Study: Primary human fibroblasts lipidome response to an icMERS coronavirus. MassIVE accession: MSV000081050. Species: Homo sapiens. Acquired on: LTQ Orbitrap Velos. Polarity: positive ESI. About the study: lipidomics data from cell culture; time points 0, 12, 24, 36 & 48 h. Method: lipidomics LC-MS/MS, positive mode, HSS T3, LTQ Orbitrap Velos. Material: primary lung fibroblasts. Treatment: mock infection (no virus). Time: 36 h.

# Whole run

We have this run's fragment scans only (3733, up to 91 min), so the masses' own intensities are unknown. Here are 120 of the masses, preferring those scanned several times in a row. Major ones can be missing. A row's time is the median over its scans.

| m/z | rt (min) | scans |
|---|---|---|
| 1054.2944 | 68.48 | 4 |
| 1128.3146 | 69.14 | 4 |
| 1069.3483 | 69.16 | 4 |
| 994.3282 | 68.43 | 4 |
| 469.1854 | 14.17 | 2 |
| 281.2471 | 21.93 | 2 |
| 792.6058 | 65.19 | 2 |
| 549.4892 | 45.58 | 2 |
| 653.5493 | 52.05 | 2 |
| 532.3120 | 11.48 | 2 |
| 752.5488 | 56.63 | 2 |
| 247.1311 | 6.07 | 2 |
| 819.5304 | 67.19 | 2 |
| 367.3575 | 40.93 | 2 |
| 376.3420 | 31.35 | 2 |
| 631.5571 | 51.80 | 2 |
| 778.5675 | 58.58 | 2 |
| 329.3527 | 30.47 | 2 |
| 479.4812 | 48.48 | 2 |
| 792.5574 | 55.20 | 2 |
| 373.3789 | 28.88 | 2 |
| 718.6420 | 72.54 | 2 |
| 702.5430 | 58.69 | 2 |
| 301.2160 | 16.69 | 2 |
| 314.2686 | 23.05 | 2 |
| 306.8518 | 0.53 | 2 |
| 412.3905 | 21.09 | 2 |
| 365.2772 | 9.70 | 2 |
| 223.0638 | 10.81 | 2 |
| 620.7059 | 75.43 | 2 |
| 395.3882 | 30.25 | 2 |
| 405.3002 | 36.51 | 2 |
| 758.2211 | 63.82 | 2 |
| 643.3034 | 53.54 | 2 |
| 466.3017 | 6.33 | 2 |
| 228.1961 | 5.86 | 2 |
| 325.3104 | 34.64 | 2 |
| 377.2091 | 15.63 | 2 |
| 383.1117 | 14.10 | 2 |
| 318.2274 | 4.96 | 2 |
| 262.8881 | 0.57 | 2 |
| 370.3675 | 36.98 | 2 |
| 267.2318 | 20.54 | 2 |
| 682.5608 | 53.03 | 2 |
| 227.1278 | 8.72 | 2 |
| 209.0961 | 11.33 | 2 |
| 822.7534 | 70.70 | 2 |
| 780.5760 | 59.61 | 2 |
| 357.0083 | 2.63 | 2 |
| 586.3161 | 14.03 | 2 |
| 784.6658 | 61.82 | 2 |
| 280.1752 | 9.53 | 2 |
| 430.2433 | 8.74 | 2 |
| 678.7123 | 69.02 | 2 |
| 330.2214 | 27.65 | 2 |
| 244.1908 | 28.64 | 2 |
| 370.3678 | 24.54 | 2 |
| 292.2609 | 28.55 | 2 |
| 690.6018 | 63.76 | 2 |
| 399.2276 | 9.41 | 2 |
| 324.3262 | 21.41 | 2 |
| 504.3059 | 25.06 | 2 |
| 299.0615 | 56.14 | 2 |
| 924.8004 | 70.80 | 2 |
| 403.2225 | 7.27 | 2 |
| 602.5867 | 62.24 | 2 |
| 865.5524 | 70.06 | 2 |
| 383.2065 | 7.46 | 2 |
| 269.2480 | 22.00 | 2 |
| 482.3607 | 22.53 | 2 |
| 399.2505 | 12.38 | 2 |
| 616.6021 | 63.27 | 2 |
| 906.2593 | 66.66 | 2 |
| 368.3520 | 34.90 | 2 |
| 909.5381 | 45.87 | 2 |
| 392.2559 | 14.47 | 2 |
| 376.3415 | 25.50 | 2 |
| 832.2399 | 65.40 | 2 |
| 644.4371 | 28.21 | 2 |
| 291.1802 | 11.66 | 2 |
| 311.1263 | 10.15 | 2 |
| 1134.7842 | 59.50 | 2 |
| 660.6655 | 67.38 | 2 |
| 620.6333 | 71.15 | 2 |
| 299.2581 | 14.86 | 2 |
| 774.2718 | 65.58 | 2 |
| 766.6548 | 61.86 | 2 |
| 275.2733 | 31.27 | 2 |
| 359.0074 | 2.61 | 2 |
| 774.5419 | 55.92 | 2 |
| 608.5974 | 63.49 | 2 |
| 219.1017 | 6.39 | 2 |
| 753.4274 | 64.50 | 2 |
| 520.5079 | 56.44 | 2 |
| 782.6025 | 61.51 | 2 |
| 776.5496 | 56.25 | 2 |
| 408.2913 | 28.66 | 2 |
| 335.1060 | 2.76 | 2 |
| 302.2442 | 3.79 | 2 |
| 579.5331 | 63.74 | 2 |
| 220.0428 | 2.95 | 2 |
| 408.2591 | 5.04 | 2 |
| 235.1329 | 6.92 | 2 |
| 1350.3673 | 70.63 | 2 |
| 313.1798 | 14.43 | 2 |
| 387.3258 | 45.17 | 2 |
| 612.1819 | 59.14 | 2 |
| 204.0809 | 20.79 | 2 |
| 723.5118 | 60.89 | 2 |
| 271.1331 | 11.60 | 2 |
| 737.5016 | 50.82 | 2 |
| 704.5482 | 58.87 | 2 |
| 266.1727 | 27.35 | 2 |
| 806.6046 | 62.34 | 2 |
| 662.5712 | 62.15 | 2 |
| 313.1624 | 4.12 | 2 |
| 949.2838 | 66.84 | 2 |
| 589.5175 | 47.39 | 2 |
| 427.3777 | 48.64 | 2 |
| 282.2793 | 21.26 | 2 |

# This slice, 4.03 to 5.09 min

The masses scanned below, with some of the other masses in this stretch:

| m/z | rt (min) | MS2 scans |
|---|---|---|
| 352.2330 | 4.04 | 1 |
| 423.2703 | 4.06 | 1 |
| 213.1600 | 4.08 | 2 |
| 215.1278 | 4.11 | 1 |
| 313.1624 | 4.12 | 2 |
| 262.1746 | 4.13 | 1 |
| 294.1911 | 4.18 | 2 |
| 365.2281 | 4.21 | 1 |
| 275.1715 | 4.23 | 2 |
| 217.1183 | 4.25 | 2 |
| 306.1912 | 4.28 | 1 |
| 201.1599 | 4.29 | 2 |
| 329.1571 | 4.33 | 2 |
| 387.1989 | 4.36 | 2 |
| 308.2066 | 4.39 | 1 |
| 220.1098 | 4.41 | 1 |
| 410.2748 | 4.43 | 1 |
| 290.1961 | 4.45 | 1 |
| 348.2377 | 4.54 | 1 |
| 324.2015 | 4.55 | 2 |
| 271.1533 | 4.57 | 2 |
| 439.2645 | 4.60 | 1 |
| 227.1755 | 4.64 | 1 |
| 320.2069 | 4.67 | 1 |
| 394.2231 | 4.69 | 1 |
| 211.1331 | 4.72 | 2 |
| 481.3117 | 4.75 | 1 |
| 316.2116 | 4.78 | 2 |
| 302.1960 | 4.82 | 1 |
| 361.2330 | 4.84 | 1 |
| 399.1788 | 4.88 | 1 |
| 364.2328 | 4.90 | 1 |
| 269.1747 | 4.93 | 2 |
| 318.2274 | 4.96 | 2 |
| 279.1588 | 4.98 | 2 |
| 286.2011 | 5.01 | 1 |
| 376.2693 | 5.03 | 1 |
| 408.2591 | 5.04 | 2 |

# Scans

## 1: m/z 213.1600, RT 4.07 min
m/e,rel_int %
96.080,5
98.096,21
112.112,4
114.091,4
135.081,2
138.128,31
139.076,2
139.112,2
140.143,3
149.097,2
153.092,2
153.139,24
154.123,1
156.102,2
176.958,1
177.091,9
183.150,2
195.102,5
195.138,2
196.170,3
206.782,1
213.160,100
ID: Ion formula probably C11H21N2O2+. Confidence 0.73.
Peaks: m/z 96.080 C6H10N+; m/z 98.096 C6H12N+; m/z 112.112 C7H14N+; m/z 114.091 C6H12NO+ (loss of C5H9NO); m/z 135.081 C9H11O+; m/z 138.128 C9H16N+ (loss of C2H5NO2); m/z 139.076 C8H11O2+ (loss of C3H10N2); m/z 139.112 C9H15O+ (loss of C2H6N2O); m/z 140.143 C9H18N+ (loss of C2H3NO2); m/z 149.097 C10H13O+; m/z 153.092 C9H13O2+ (loss of C2H8N2); m/z 153.139 C9H17N2+ (loss of C2H4O2); m/z 154.123 C9H16NO+ (loss of C2H5NO); m/z 156.102 C8H14NO2+ (loss of C3H7N); m/z 183.150 C10H19N2O+ (loss of CH2O); m/z 213.160 C11H21N2O2+ (precursor)

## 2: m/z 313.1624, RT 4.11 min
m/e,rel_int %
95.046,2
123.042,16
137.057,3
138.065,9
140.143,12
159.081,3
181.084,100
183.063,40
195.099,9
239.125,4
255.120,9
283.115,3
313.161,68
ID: Likely formula C14H26O6 ([M+Na]+, ion C14H26NaO6+). Confidence 0.88.
Peaks: m/z 123.042 C5H8NaO2+; m/z 181.084 C8H14NaO3+; m/z 183.063 C7H12NaO4+; m/z 195.099 C9H16NaO3+; m/z 255.120 C11H20NaO5+ (loss of C3H6O); m/z 313.161 C14H26NaO6+ (precursor)

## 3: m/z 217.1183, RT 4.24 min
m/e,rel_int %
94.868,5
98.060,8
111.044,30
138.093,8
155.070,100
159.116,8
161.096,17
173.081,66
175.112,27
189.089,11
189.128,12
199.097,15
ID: Low-mass fragments fit 155.070 C8H11O3+, 111.044 C6H7O2+, 98.060 C5H8NO+. Ranked ion formulas (unconfirmed): C9H17N2O4+ 0.32. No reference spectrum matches.

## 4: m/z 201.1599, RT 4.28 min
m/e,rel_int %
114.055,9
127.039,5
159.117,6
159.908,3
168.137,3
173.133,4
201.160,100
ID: Ion formula probably C10H21N2O2+.

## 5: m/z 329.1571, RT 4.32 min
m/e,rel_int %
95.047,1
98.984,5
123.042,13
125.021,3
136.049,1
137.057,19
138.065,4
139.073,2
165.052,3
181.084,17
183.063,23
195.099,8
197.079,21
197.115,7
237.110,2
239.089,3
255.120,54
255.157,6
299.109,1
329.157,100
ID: Neutral losses: C2H2O3 to 255.157, C5H8O4 to 197.115. Ranked ion formulas (unconfirmed): C14H26NaO7+ 0.19. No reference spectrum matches.

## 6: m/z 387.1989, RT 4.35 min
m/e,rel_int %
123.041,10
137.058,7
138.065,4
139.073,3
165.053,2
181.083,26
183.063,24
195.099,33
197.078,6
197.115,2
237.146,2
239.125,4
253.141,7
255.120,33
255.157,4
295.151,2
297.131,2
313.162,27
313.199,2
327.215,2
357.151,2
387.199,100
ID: Likely formula C17H32O8 ([M+Na]+, ion C17H32NaO8+). Confidence 0.86.
Peaks: m/z 123.041 C5H8NaO2+; m/z 137.058 C6H10NaO2+; m/z 139.073 C6H12NaO2+; m/z 165.053 C7H10NaO3+; m/z 181.083 C8H14NaO3+; m/z 183.063 C7H12NaO4+; m/z 195.099 C9H16NaO3+; m/z 197.078 C8H14NaO4+; m/z 197.115 C9H18NaO3+; m/z 237.146 C12H22NaO3+; m/z 239.125 C11H20NaO4+; m/z 253.141 C12H22NaO4+; m/z 255.120 C11H20NaO5+; m/z 255.157 C12H24NaO4+; m/z 295.151 C14H24NaO5+ (loss of C3H8O3); m/z 297.131 C13H22NaO6+ (loss of C4H10O2); m/z 313.162 C14H26NaO6+ (loss of C3H6O2); m/z 313.199 C15H30NaO5+ (loss of C2H2O3); m/z 357.151 C15H26NaO8+ (loss of C2H6); m/z 387.199 C17H32NaO8+ (precursor)

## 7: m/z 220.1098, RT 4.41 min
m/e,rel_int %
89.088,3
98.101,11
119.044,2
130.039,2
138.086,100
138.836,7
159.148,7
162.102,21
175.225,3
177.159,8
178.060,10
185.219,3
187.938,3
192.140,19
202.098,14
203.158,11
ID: Neutral losses: H2O to 202.098. No confident formula. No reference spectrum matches.

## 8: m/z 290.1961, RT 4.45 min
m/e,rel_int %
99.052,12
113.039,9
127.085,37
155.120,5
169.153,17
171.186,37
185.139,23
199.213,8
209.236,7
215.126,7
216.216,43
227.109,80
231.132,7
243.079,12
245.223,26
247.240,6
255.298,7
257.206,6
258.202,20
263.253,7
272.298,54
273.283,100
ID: Low-mass fragments fit 171.186 C10H23N2+. No confident formula. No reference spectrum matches.

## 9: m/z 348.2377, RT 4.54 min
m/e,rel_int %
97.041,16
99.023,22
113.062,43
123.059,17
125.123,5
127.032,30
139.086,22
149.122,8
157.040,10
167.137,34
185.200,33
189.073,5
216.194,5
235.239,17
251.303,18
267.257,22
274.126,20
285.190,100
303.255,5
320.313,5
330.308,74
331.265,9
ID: Ion formula probably C17H34NO6+. This scan alone may not settle the call. Some main peaks are unassigned, so the spectrum may be mixed.

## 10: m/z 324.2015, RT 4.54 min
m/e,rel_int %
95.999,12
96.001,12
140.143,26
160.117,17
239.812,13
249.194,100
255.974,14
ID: Low-mass fragments fit 140.143 C9H18N+. Ranked ion formulas (unconfirmed): C14H30NO7+ 0.20. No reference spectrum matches.

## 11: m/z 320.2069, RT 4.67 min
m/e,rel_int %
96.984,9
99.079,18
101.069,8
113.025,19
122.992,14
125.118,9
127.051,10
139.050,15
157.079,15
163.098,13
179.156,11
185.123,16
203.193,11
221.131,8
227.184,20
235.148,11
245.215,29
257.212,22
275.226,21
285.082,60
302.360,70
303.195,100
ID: Ion formula probably C15H30NO6+. This scan alone may not settle the call. Some main peaks are unassigned, so the spectrum may be mixed.

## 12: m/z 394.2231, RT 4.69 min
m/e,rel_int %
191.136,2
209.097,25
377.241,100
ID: Ion formula probably C21H32NO6+. This scan alone may not settle the call. Some main peaks are unassigned, so the spectrum may be mixed.

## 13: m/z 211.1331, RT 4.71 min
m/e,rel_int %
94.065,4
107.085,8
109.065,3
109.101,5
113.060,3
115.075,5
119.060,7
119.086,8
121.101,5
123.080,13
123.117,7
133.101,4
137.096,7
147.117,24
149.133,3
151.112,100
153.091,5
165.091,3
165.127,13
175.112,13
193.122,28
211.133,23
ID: The ion is C12H19O3+. Confidence 1.00. Class: Lactones.
Peaks: m/z 107.085 C8H11+; m/z 109.101 C8H13+; m/z 115.075 C6H11O2+ (loss of C6H8O); m/z 119.086 C9H11+ (loss of C3H8O3); m/z 121.101 C9H13+ (loss of C3H6O3); m/z 123.080 C8H11O+ (loss of C4H8O2); m/z 123.117 C9H15+ (loss of C3H4O3); m/z 137.096 C9H13O+ (loss of C3H6O2); m/z 147.117 C11H15+ (loss of CH2O2 + H2O); m/z 151.112 C10H15O+ (loss of C2H4O2); m/z 153.091 C9H13O2+ (loss of C3H6O); m/z 165.127 C11H17O+ (loss of CH2O2); m/z 175.112 C12H15O+ (loss of 2 H2O); m/z 193.122 C12H17O2+ (loss of H2O); m/z 211.133 C12H19O3+ (precursor)

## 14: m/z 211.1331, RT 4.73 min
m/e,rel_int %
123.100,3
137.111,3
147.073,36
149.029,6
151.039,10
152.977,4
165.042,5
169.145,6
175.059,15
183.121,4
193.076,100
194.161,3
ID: The ion is C12H19O3+. This scan alone may not settle the call. Some main peaks are unassigned, so the spectrum may be mixed.

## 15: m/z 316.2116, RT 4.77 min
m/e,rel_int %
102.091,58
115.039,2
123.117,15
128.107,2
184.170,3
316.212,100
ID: Likely formula C16H29NO5 ([M+H]+, ion C16H30NO5+). Confidence 0.90.
Peaks: m/z 102.091 C5H12NO+; m/z 123.117 C9H15+; m/z 184.170 C11H22NO+; m/z 316.212 C16H30NO5+ (precursor)
Chance of each structure for C16H29NO5 [M+H]+: COC(=O)CCC(=O)OCCN1C(C)(C)CC(O)CC1(C)C 11%; CC1(C)CC(OC(=O)CCCC(=O)O)CC(C)(C)N1CCO (in silico) 3%; COC(=O)CCC(=O)OC1CC(C)(C)N(CCO)C(C)(C)C1 (in silico) 3%; none of these 83%

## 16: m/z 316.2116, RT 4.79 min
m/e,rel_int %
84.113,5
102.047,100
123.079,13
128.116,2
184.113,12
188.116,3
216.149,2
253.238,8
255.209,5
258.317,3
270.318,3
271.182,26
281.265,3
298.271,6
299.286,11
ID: Likely formula C16H29NO5 ([M+H]+, ion C16H30NO5+). This scan alone may not settle the call. Confidence 0.85.
Peaks: m/z 102.047 C8H6+•; m/z 123.079 C8H11O+; m/z 184.113 C13H14N+
Chance of each structure for C16H29NO5 [M+H]+: COC(=O)CCC(=O)OCCN1C(C)(C)CC(O)CC1(C)C 9%; CC1(C)CC(OC(=O)CCCC(=O)O)CC(C)(C)N1CCO (in silico) 3%; none of these 88%

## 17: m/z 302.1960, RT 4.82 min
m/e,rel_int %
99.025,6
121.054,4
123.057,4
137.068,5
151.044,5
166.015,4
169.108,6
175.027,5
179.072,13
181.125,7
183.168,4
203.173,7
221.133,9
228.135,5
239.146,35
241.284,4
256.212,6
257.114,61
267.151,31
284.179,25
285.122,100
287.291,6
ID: Ion formula probably C15H28NO5+. Some main peaks are unassigned, so the spectrum may be mixed.

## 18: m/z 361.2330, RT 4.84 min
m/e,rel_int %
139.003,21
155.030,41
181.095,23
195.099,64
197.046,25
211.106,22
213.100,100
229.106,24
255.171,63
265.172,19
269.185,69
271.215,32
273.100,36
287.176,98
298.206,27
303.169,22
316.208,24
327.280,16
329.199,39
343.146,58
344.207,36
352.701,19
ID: Neutral losses: NH3 to 344.207. No confident formula. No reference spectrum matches.

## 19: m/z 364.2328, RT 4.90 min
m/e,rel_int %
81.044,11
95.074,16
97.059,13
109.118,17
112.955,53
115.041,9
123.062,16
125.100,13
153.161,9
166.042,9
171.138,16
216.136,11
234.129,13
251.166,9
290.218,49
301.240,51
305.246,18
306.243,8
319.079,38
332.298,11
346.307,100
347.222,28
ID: Low-mass fragments fit 171.138 C10H19O2+, 81.044 C4H5N2+. No confident formula. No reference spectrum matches.

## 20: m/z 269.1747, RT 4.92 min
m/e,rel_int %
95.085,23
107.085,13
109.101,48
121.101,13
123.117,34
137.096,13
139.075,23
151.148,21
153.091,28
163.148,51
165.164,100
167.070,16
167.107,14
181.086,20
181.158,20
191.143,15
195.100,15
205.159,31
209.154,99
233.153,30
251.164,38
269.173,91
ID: The ion is C15H25O4+. Confidence 0.99.
Peaks: m/z 95.085 C7H11+; m/z 107.085 C8H11+; m/z 109.101 C8H13+; m/z 121.101 C9H13+; m/z 123.117 C9H15+; m/z 137.096 C9H13O+; m/z 139.075 C8H11O2+; m/z 151.148 C11H19+; m/z 153.091 C9H13O2+; m/z 163.148 C12H19+; m/z 165.164 C12H21+; m/z 167.070 C9H11O3+; m/z 167.107 C10H15O2+; m/z 181.086 C10H13O3+ (loss of C5H12O); m/z 181.158 C12H21O+ (loss of C3H4O3); m/z 191.143 C13H19O+ (loss of C2H6O3); m/z 205.159 C14H21O+ (loss of CH2O2 + H2O); m/z 209.154 C13H21O2+ (loss of C2H4O2); m/z 233.153 C15H21O2+ (loss of 2 H2O); m/z 251.164 C15H23O3+ (loss of H2O); m/z 269.173 C15H25O4+ (precursor)

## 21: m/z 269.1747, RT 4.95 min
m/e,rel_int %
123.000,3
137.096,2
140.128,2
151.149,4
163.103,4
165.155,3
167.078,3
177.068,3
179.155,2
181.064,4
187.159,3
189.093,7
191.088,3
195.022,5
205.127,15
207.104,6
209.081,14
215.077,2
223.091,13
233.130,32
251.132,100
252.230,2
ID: The ion is C15H25O4+. This scan alone may not settle the call. Some main peaks are unassigned, so the spectrum may be mixed.

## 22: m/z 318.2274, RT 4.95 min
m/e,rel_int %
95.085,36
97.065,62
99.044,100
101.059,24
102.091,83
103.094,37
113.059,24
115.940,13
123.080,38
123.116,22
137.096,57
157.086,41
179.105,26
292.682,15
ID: Ranked ion formulas (unconfirmed): C16H32NO5+ 0.87. If right, neutral C16H31NO5, [M+H]+. Assuming C16H32NO5+: assigned ions: 157.086 C8H13O3+, 137.096 C9H13O+, 123.080 C8H11O+, 113.059 C6H9O2+, 102.091 C5H12NO+, 101.059 C5H9O2+, 99.044 C5H7O2+, 97.065 C6H9O+, 95.085 C7H11+. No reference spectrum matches.

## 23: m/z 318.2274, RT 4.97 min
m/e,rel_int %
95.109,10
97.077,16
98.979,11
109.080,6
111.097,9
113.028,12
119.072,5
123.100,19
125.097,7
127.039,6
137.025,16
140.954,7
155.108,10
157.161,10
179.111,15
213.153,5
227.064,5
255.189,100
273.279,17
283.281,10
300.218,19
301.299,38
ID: Neutral losses: H2O to 300.218. Low-mass fragments fit 125.097 C8H13O+, 97.077 C5H9N2+. No confident formula. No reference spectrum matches.

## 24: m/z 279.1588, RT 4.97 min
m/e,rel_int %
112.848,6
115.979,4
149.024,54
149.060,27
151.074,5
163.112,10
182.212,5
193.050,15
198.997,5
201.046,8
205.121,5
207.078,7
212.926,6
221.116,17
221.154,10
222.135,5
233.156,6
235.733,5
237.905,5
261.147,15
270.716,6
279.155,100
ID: Likely formula C16H22O4 ([M+H]+, ion C16H23O4+). Confidence 0.81. Class: Benzene and substituted derivatives.
Peaks: m/z 149.024 C8H5O3+; m/z 149.060 C9H9O2+; m/z 163.112 C11H15O+; m/z 193.050 C10H9O4+ (loss of C6H14); m/z 221.154 C14H21O2+ (loss of C2H2O2); m/z 261.147 C16H21O3+ (loss of H2O)

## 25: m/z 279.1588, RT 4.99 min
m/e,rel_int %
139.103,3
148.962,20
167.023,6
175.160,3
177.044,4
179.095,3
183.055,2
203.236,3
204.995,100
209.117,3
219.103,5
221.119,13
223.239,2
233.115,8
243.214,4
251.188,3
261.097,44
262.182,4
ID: The ion is C16H23O4+. This scan alone may not settle the call. Some main peaks are unassigned, so the spectrum may be mixed.

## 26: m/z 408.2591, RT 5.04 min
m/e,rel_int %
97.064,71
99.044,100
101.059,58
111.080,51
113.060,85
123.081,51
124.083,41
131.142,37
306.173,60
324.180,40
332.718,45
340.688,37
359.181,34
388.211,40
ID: Ion formula probably C19H38NO8+. Confidence 0.79.
Peaks: m/z 97.064 C6H9O+; m/z 99.044 C5H7O2+; m/z 101.059 C5H9O2+; m/z 111.080 C7H11O+; m/z 113.060 C6H9O2+; m/z 123.081 C8H11O+; m/z 324.180 C17H26NO5+

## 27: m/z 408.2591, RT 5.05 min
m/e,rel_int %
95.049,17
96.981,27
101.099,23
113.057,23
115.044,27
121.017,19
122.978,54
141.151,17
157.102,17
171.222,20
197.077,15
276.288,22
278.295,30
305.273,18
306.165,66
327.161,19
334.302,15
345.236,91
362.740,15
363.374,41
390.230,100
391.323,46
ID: Ion formula probably C19H38NO8+. This scan alone may not settle the call. Some main peaks are unassigned, so the spectrum may be mixed.

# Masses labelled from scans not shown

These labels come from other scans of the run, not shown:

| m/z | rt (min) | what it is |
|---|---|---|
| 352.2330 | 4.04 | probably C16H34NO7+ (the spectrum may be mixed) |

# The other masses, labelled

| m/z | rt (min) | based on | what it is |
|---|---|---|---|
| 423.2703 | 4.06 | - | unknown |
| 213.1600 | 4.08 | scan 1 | tentatively C11H21N2O2+ |
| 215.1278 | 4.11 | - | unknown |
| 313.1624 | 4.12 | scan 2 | probably C14H26O6 [M+Na]+ |
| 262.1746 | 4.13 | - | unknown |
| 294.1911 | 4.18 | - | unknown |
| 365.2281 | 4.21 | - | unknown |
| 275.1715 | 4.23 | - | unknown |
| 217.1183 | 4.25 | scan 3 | unknown |
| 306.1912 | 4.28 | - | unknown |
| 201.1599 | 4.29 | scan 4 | tentatively C10H21N2O2+ |
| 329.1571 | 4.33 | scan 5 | unknown |
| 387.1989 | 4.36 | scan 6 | probably C17H32O8 [M+Na]+ |
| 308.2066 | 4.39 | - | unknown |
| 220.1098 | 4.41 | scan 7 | unknown |
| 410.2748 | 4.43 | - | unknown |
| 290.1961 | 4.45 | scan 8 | unknown |
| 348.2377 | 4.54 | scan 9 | tentatively C17H34NO6+ (the spectrum may be mixed) |
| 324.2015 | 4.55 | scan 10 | unknown |
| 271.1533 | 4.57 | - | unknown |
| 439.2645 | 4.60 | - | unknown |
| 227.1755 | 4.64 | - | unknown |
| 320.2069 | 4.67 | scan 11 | tentatively C15H30NO6+ (the spectrum may be mixed) |
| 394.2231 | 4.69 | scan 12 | tentatively C21H32NO6+ (the spectrum may be mixed) |
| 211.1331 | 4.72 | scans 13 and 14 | C12H19O3+ |
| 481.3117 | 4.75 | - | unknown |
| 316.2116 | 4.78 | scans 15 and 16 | probably C16H29NO5 [M+H]+ |
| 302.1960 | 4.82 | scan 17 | tentatively C15H28NO5+ (the spectrum may be mixed) |
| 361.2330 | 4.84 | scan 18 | unknown |
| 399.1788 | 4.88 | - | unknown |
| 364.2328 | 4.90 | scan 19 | unknown |
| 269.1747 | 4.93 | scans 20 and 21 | C15H25O4+ |
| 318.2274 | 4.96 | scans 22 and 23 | unknown |
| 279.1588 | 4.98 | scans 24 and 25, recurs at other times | probably C16H22O4 [M+H]+ (perhaps background, or a peak's tail) |
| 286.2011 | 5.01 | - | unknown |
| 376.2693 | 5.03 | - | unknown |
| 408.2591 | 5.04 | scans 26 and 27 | tentatively C19H38NO8+ |